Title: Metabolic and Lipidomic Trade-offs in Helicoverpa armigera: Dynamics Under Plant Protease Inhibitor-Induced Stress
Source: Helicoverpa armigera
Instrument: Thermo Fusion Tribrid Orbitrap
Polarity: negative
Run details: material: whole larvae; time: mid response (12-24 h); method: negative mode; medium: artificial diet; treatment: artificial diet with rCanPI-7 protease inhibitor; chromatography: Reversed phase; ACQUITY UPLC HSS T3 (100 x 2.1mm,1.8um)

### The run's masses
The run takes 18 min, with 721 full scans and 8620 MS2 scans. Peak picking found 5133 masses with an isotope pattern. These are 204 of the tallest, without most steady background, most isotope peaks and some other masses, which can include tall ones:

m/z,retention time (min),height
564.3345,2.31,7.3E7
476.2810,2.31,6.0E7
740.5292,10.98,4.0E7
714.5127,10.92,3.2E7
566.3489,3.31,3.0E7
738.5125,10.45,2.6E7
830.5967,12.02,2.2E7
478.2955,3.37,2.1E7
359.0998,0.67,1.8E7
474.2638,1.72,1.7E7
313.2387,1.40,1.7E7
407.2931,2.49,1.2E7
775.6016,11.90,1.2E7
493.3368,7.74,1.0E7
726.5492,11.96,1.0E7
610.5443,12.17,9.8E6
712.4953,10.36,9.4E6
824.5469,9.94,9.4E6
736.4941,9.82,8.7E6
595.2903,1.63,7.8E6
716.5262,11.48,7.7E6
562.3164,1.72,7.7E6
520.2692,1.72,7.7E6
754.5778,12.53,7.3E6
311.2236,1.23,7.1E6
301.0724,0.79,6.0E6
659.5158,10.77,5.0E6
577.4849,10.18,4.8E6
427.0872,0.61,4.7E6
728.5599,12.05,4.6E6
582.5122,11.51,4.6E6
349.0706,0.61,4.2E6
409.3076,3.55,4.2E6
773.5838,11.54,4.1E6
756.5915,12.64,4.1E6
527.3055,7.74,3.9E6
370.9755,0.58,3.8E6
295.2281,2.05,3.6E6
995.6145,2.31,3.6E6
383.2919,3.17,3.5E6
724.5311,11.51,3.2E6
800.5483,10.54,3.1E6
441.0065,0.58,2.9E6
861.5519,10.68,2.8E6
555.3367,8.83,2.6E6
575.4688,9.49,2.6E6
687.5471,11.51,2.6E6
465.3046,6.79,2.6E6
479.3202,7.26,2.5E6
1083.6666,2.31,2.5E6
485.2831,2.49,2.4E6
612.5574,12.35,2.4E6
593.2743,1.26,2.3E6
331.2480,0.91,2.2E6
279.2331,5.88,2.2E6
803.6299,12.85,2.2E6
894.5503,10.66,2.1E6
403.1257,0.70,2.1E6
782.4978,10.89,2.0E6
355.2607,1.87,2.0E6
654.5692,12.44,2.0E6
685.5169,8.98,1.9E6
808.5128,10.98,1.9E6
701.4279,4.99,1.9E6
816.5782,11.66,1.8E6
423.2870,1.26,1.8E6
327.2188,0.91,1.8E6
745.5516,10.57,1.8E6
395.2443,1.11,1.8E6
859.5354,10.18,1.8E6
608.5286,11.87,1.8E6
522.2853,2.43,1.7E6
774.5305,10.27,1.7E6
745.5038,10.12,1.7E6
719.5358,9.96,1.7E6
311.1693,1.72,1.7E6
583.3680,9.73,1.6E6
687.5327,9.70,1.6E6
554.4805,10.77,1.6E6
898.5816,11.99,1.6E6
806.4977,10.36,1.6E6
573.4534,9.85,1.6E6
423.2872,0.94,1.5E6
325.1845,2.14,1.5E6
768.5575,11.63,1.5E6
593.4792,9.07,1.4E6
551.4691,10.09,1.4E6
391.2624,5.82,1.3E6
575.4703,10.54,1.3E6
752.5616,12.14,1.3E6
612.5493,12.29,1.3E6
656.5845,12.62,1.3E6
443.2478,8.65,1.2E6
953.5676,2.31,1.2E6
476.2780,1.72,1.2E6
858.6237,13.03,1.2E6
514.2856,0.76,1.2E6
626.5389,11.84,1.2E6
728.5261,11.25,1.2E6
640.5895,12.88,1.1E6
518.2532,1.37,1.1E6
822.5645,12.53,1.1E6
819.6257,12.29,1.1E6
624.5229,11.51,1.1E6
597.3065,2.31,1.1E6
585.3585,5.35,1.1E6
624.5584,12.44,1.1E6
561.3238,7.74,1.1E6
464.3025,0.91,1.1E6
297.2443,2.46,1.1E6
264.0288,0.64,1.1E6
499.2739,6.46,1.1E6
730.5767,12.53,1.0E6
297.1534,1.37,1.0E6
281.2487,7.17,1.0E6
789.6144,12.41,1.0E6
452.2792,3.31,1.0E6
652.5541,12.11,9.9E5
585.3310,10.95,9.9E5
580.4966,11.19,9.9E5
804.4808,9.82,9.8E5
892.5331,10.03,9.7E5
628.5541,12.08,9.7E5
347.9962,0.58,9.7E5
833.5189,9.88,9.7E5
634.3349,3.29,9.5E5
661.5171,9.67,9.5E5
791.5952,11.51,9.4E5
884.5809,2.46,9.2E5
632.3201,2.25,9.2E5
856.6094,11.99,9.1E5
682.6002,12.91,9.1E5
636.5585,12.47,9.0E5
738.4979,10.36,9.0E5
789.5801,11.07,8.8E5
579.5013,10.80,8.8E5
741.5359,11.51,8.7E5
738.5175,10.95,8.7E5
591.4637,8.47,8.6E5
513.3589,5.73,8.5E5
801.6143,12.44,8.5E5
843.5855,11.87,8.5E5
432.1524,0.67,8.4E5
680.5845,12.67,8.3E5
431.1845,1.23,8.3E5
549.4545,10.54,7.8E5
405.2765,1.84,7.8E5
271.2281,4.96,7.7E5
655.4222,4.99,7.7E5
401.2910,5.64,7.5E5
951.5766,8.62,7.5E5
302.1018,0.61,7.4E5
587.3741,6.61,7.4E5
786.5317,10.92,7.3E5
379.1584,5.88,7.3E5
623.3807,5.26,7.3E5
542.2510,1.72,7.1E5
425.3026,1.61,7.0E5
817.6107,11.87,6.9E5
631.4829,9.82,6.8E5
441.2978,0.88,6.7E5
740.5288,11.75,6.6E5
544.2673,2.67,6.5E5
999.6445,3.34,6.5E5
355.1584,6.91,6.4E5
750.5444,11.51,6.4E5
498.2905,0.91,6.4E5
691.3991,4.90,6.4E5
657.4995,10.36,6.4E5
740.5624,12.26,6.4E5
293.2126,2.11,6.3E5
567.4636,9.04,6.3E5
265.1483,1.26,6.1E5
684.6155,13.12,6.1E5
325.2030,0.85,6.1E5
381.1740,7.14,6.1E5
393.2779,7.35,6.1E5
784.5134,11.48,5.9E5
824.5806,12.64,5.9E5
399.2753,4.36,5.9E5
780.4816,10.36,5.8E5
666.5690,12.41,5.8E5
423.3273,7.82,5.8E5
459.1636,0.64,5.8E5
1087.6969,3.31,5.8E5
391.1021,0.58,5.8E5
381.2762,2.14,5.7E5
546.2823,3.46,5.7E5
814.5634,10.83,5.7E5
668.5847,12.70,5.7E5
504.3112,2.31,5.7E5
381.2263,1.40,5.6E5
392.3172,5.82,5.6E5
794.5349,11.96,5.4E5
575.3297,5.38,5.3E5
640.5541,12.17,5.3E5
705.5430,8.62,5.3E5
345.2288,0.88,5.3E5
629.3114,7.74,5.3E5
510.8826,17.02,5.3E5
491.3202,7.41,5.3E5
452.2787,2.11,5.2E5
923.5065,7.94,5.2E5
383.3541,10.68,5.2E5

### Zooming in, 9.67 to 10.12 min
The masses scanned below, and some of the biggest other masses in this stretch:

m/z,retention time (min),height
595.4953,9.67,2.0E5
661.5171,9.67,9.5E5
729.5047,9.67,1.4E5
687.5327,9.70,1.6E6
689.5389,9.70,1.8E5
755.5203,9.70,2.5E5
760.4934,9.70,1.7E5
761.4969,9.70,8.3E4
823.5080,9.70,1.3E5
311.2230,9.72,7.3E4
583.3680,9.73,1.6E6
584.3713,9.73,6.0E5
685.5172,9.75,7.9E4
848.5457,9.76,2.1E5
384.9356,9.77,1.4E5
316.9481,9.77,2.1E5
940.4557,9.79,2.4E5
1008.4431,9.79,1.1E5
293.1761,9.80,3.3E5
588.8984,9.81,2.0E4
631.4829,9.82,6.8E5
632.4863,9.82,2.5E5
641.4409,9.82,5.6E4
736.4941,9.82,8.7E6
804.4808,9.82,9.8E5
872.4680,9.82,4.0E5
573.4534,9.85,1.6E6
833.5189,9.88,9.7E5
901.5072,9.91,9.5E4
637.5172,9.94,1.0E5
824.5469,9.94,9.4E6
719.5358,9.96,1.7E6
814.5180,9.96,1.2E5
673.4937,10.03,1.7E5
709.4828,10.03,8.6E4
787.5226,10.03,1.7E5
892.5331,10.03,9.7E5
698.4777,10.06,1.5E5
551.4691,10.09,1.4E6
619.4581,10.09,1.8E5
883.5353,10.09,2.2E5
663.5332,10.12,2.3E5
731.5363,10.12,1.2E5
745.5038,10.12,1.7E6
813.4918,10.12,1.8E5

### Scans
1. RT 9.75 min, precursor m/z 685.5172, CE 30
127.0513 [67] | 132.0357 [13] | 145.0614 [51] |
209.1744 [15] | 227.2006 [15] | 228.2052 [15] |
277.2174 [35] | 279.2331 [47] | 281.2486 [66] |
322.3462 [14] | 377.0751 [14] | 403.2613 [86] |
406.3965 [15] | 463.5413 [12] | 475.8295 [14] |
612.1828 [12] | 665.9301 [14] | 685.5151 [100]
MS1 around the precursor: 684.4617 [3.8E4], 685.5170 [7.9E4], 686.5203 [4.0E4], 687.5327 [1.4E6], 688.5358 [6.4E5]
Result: Best ion formula, uncertain: C41H69N2O6-.
Fragment ions: 127.0513 = C5H7N2O2-; 145.0614 = C5H9N2O3-; 277.2174 = C18H29O2-; 279.2331 = C18H31O2-; 281.2486 = C18H33O2-; 403.2613 = C23H35N2O4-; 685.5151 = precursor

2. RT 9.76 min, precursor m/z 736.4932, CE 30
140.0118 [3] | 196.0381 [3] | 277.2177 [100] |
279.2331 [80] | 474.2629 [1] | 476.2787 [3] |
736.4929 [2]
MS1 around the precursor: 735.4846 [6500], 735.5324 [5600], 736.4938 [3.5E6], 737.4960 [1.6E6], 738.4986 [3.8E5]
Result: PE 18:2_18:3, C41H72NO8P, [M-H]-; phosphatidylethanolamine by its class-specific fragments. Double-bond positions are not determined.
Fragment ions: 277.2177 = C18H29O2-; 279.2331 = C18H31O2-; 736.4929 = precursor

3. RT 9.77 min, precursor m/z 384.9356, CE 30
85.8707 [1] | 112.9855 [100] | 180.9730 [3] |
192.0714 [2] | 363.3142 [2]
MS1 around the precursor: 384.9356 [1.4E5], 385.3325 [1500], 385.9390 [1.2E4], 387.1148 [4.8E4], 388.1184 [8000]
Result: Likely inorganic or metal-containing ion.

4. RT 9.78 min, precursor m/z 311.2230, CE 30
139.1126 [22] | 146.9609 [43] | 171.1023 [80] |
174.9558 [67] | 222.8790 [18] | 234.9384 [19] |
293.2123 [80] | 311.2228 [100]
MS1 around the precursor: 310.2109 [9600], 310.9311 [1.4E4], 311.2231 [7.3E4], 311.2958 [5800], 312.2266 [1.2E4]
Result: Likely formula C18H32O4 ([M-H]-, ion C18H31O4-). This scan alone may not settle the call.
Fragment ions: 139.1126 = C9H15O- (C9H16O3 lost); 171.1023 = C9H15O3- (C9H16O lost); 293.2123 = C18H29O3- (H2O lost); 311.2228 = precursor

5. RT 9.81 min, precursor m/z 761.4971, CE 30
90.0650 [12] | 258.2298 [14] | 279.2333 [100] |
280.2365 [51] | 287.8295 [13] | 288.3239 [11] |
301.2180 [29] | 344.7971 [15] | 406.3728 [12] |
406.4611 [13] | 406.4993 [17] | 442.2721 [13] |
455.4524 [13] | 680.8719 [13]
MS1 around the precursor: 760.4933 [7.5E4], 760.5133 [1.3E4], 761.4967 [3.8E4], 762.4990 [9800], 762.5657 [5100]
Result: Best ion formula, uncertain: C40H74O11P-. Another ion of the same compound would help confirm this.

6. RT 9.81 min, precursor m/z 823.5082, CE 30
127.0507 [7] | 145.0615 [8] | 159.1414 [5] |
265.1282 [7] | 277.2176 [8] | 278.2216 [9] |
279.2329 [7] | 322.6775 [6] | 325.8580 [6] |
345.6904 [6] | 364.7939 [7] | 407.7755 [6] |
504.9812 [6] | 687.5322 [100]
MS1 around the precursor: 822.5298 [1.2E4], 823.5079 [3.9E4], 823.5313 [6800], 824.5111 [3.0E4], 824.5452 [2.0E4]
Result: No formula scored well. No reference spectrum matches.

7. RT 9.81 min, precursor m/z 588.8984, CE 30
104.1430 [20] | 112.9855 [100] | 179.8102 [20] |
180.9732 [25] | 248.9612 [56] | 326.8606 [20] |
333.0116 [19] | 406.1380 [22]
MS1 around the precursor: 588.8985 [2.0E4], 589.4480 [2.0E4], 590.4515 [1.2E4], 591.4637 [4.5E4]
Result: Likely inorganic or metal-containing ion.

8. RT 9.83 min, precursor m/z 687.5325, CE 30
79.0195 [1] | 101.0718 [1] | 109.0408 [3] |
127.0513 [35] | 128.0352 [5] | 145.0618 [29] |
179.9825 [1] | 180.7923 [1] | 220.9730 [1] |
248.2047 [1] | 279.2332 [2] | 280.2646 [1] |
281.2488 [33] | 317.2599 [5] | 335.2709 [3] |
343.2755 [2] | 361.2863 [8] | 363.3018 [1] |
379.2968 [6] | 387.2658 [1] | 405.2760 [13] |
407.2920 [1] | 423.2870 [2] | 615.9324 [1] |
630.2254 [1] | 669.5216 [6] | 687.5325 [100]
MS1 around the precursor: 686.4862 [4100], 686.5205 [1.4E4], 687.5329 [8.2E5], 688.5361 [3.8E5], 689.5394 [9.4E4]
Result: Best ion formula, uncertain: C41H71N2O6-. Class: Carboxylic acids and derivatives.
Fragment ions: 109.0408 = C5H5N2O-; 127.0513 = C5H7N2O2-; 128.0352 = C5H6NO3-; 145.0618 = C5H9N2O3-; 279.2332 = C18H31O2-; 281.2488 = C18H33O2-; 317.2599 = C20H33N2O-; 335.2709 = C20H35N2O2-; 343.2755 = C22H35N2O-; 361.2863 = C22H37N2O2-; 379.2968 = C22H39N2O3-; 387.2658 = C23H35N2O3-; 405.2760 = C23H37N2O4-; 423.2870 = C23H39N2O5-; 669.5216 = C41H69N2O5- (H2O lost); 687.5325 = precursor

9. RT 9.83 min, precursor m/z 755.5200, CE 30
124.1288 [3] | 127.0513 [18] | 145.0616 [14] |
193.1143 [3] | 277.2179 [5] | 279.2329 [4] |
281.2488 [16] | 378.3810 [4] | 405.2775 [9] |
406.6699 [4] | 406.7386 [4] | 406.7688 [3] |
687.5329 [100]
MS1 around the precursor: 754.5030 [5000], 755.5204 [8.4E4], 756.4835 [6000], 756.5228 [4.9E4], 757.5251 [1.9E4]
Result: Likely formula C41H72N2O6 ([M-H+HCOONa]-, ion C42H72N2NaO8-). Another ion of the same compound would help confirm this.
Fragment ions: 127.0513 = C5H7N2O2-; 145.0616 = C5H9N2O3-; 277.2179 = C18H29O2-; 279.2329 = C18H31O2-; 281.2488 = C18H33O2-

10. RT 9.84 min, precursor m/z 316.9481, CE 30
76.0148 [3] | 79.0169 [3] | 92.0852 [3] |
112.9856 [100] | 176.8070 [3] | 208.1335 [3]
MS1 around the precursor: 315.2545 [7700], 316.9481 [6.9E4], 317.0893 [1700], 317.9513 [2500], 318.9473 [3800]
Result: Likely inorganic or metal-containing ion.

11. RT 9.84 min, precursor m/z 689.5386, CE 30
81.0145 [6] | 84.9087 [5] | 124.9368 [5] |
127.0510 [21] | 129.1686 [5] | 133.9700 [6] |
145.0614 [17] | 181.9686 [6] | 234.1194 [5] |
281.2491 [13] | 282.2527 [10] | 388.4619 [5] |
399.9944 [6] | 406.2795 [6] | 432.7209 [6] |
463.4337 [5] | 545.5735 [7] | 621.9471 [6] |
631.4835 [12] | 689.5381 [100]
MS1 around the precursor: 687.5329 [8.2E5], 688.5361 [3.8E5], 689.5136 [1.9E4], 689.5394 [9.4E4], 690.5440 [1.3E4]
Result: Best ion formula, uncertain: C41H71N2O6-. What was isolated is the M+2 isotope of that ion.

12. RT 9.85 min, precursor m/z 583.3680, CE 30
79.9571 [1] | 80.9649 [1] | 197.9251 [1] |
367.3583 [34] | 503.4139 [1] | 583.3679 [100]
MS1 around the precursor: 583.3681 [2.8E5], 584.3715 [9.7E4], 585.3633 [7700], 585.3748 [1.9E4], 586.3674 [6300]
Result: Likely formula C32H56O7S ([M-H]-, ion C32H55O7S-).
Possible structures for C32H56O7S [M-H]- (probability): CCCCCCCCCCCCCCCCCCCCCCCC(=O)OCCc1ccc(O)c(OS(=O)(=O)O)c1 (in silico), p=0.11; CCCCCCCCCCCCCCCCCCCCCCCC(=O)OCCc1ccc(OS(=O)(=O)O)c(O)c1 (in silico), p=0.03; other, p=0.86
Fragment ions: 367.3583 = C24H47O2-; 583.3679 = precursor

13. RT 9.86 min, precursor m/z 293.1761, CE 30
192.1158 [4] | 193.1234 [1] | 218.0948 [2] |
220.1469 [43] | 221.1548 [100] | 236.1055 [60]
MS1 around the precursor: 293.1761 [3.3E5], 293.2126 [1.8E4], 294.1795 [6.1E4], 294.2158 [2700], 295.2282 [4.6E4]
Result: Formula only (level 4): ion C17H25O4-; adduct uncertain.
Fragment ions: 220.1469 = C14H20O2-•; 221.1548 = C14H21O2- (C3H4O2 lost); 236.1055 = C13H16O4-•

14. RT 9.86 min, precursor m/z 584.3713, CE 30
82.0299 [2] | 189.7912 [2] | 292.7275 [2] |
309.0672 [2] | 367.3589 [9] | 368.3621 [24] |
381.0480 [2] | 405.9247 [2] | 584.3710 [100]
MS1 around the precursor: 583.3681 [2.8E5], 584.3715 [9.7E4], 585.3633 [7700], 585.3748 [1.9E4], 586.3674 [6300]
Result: Best ion formula, uncertain: C32H55O7S-. What was isolated is the M+1 isotope of that ion.

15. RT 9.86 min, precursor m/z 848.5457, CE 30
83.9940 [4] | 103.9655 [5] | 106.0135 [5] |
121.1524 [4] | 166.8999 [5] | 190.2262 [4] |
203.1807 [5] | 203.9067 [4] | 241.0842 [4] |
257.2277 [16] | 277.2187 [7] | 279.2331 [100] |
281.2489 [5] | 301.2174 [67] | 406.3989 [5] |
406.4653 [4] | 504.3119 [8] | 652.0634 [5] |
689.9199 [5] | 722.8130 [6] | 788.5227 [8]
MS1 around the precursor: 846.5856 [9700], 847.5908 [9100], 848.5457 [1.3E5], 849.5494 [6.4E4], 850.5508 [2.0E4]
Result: phosphatidylcholine; PC 18:2_20:5; C46H78NO8P; [M+HCOO]-. Double-bond positions are not determined.
Fragment ions: 203.1807 = C15H23-; 241.0842 = C8H18O6P-; 257.2277 = C19H29-; 277.2187 = C18H29O2-; 279.2331 = C18H31O2-; 281.2489 = C18H33O2-; 301.2174 = C20H29O2-; 504.3119 = C25H47NO7P-; 788.5227 = C45H75NO8P- (C2H4O2 lost)

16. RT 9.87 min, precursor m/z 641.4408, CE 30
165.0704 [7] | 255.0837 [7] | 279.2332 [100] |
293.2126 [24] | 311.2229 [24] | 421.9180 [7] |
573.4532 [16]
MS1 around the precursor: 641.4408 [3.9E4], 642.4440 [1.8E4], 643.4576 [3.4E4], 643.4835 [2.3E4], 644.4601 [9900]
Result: Tentative formulas, best first: C39H61O7-, score 0.19. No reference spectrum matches.

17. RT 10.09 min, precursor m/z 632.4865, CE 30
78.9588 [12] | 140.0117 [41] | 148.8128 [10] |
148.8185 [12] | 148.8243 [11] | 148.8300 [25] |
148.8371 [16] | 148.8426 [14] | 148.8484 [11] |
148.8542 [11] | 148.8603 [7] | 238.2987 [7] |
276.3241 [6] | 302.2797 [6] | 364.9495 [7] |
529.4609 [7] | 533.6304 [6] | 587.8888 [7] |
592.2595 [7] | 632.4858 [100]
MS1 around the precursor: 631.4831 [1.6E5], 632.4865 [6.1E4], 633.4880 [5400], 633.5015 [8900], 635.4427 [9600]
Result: Best ion formula, uncertain: C34H68N2O6P-. What was isolated is the M+1 isotope of that ion.

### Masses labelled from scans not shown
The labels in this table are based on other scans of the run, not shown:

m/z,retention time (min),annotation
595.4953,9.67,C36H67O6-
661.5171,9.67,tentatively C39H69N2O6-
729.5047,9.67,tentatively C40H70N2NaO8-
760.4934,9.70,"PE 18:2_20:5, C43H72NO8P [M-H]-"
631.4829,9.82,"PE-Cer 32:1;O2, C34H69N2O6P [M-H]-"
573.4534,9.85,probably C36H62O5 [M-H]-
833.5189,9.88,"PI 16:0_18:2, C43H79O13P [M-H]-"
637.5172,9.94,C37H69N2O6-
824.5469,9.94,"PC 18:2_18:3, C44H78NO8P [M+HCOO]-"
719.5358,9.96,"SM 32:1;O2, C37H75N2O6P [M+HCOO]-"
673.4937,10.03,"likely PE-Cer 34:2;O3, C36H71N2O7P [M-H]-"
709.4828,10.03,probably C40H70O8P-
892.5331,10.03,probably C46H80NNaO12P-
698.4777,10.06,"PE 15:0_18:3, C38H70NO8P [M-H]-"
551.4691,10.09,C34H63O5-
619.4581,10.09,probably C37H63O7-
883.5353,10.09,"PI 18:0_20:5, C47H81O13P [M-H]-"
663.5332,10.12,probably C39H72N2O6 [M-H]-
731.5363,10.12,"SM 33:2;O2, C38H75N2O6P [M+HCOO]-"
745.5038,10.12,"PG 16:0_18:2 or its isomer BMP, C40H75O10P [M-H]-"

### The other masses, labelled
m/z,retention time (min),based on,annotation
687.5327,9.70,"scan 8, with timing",probably [M-H]- of the molecule that gives 755.5203 (C41H72N2O6)
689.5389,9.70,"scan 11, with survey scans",probably an isotope peak of 687.5327
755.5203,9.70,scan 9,probably C41H72N2O6 [M-H+HCOONa]-
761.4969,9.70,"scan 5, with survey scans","probably an isotope peak of 760.4934, and not the ion that its scan alone suggests"
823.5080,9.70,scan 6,unlabelled
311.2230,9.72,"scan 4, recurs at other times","probably C18H32O4 [M-H]- (perhaps background, or a peak's tail)"
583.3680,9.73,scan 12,probably C32H56O7S [M-H]-
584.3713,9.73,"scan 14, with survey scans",probably an isotope peak of 583.3680
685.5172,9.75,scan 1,tentatively C41H69N2O6-
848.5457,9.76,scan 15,"PC 18:2_20:5, C46H78NO8P [M+HCOO]-"
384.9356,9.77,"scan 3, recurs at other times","probably an inorganic or metal-containing ion (perhaps background, or a peak's tail)"
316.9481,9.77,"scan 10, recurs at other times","probably an inorganic or metal-containing ion (perhaps background, or a peak's tail)"
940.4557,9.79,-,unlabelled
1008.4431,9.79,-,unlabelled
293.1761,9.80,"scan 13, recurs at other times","C17H25O4- (perhaps background, or a peak's tail)"
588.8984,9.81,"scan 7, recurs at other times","probably an inorganic or metal-containing ion (perhaps background, or a peak's tail)"
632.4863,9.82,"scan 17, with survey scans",probably an isotope peak of 631.4829
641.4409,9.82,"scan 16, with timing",probably [M-H+HCOONa]- of the molecule that gives 573.4534 (C36H62O5)
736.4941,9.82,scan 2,"PE 18:2_18:3, C41H72NO8P [M-H]-"
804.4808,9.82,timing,probably [M-H+HCOONa]- of the molecule that gives 736.4941 (PE 18:2_18:3)
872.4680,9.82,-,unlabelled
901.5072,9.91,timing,probably [M-H+HCOONa]- of the molecule that gives 833.5189 (PI 16:0_18:2)
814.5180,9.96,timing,probably [M+Cl]- of the molecule that gives 824.5469 (PC 18:2_18:3)
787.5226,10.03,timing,probably [M+HCOO+HCOONa]- of the molecule that gives 719.5358 (SM 32:1;O2)
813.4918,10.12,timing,probably [M-H+HCOONa]- of the molecule that gives 745.5038 (PG 16:0_18:2 or its isomer BMP)

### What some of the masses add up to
- At 9.70 min, 2 masses probably come from one molecule, C41H72N2O6: 755.5203 [M-H+HCOONa]- and 687.5327 [M-H]-.
- At 9.82 min, 2 masses probably come from one molecule, PE 18:2_18:3 (C41H72NO8P): 736.4941 [M-H]- and 804.4808 [M-H+HCOONa]-.
- At 9.85 min, 2 masses probably come from one molecule, C36H62O5: 573.4534 [M-H]- and 641.4409 [M-H+HCOONa]-.
- At 9.88 min, 2 masses probably come from one molecule, PI 16:0_18:2 (C43H79O13P): 833.5189 [M-H]- and 901.5072 [M-H+HCOONa]-.
- At 9.94 min, 2 masses probably come from one molecule, PC 18:2_18:3 (C44H78NO8P): 824.5469 [M+HCOO]- and 814.5180 [M+Cl]-.
- At 9.96 min, 2 masses probably come from one molecule, SM 32:1;O2 (C37H75N2O6P): 719.5358 [M+HCOO]- and 787.5226 [M+HCOO+HCOONa]-.
- At 10.12 min, 2 masses probably come from one molecule, PG 16:0_18:2 or its isomer BMP (C40H75O10P): 745.5038 [M-H]- and 813.4918 [M-H+HCOONa]-.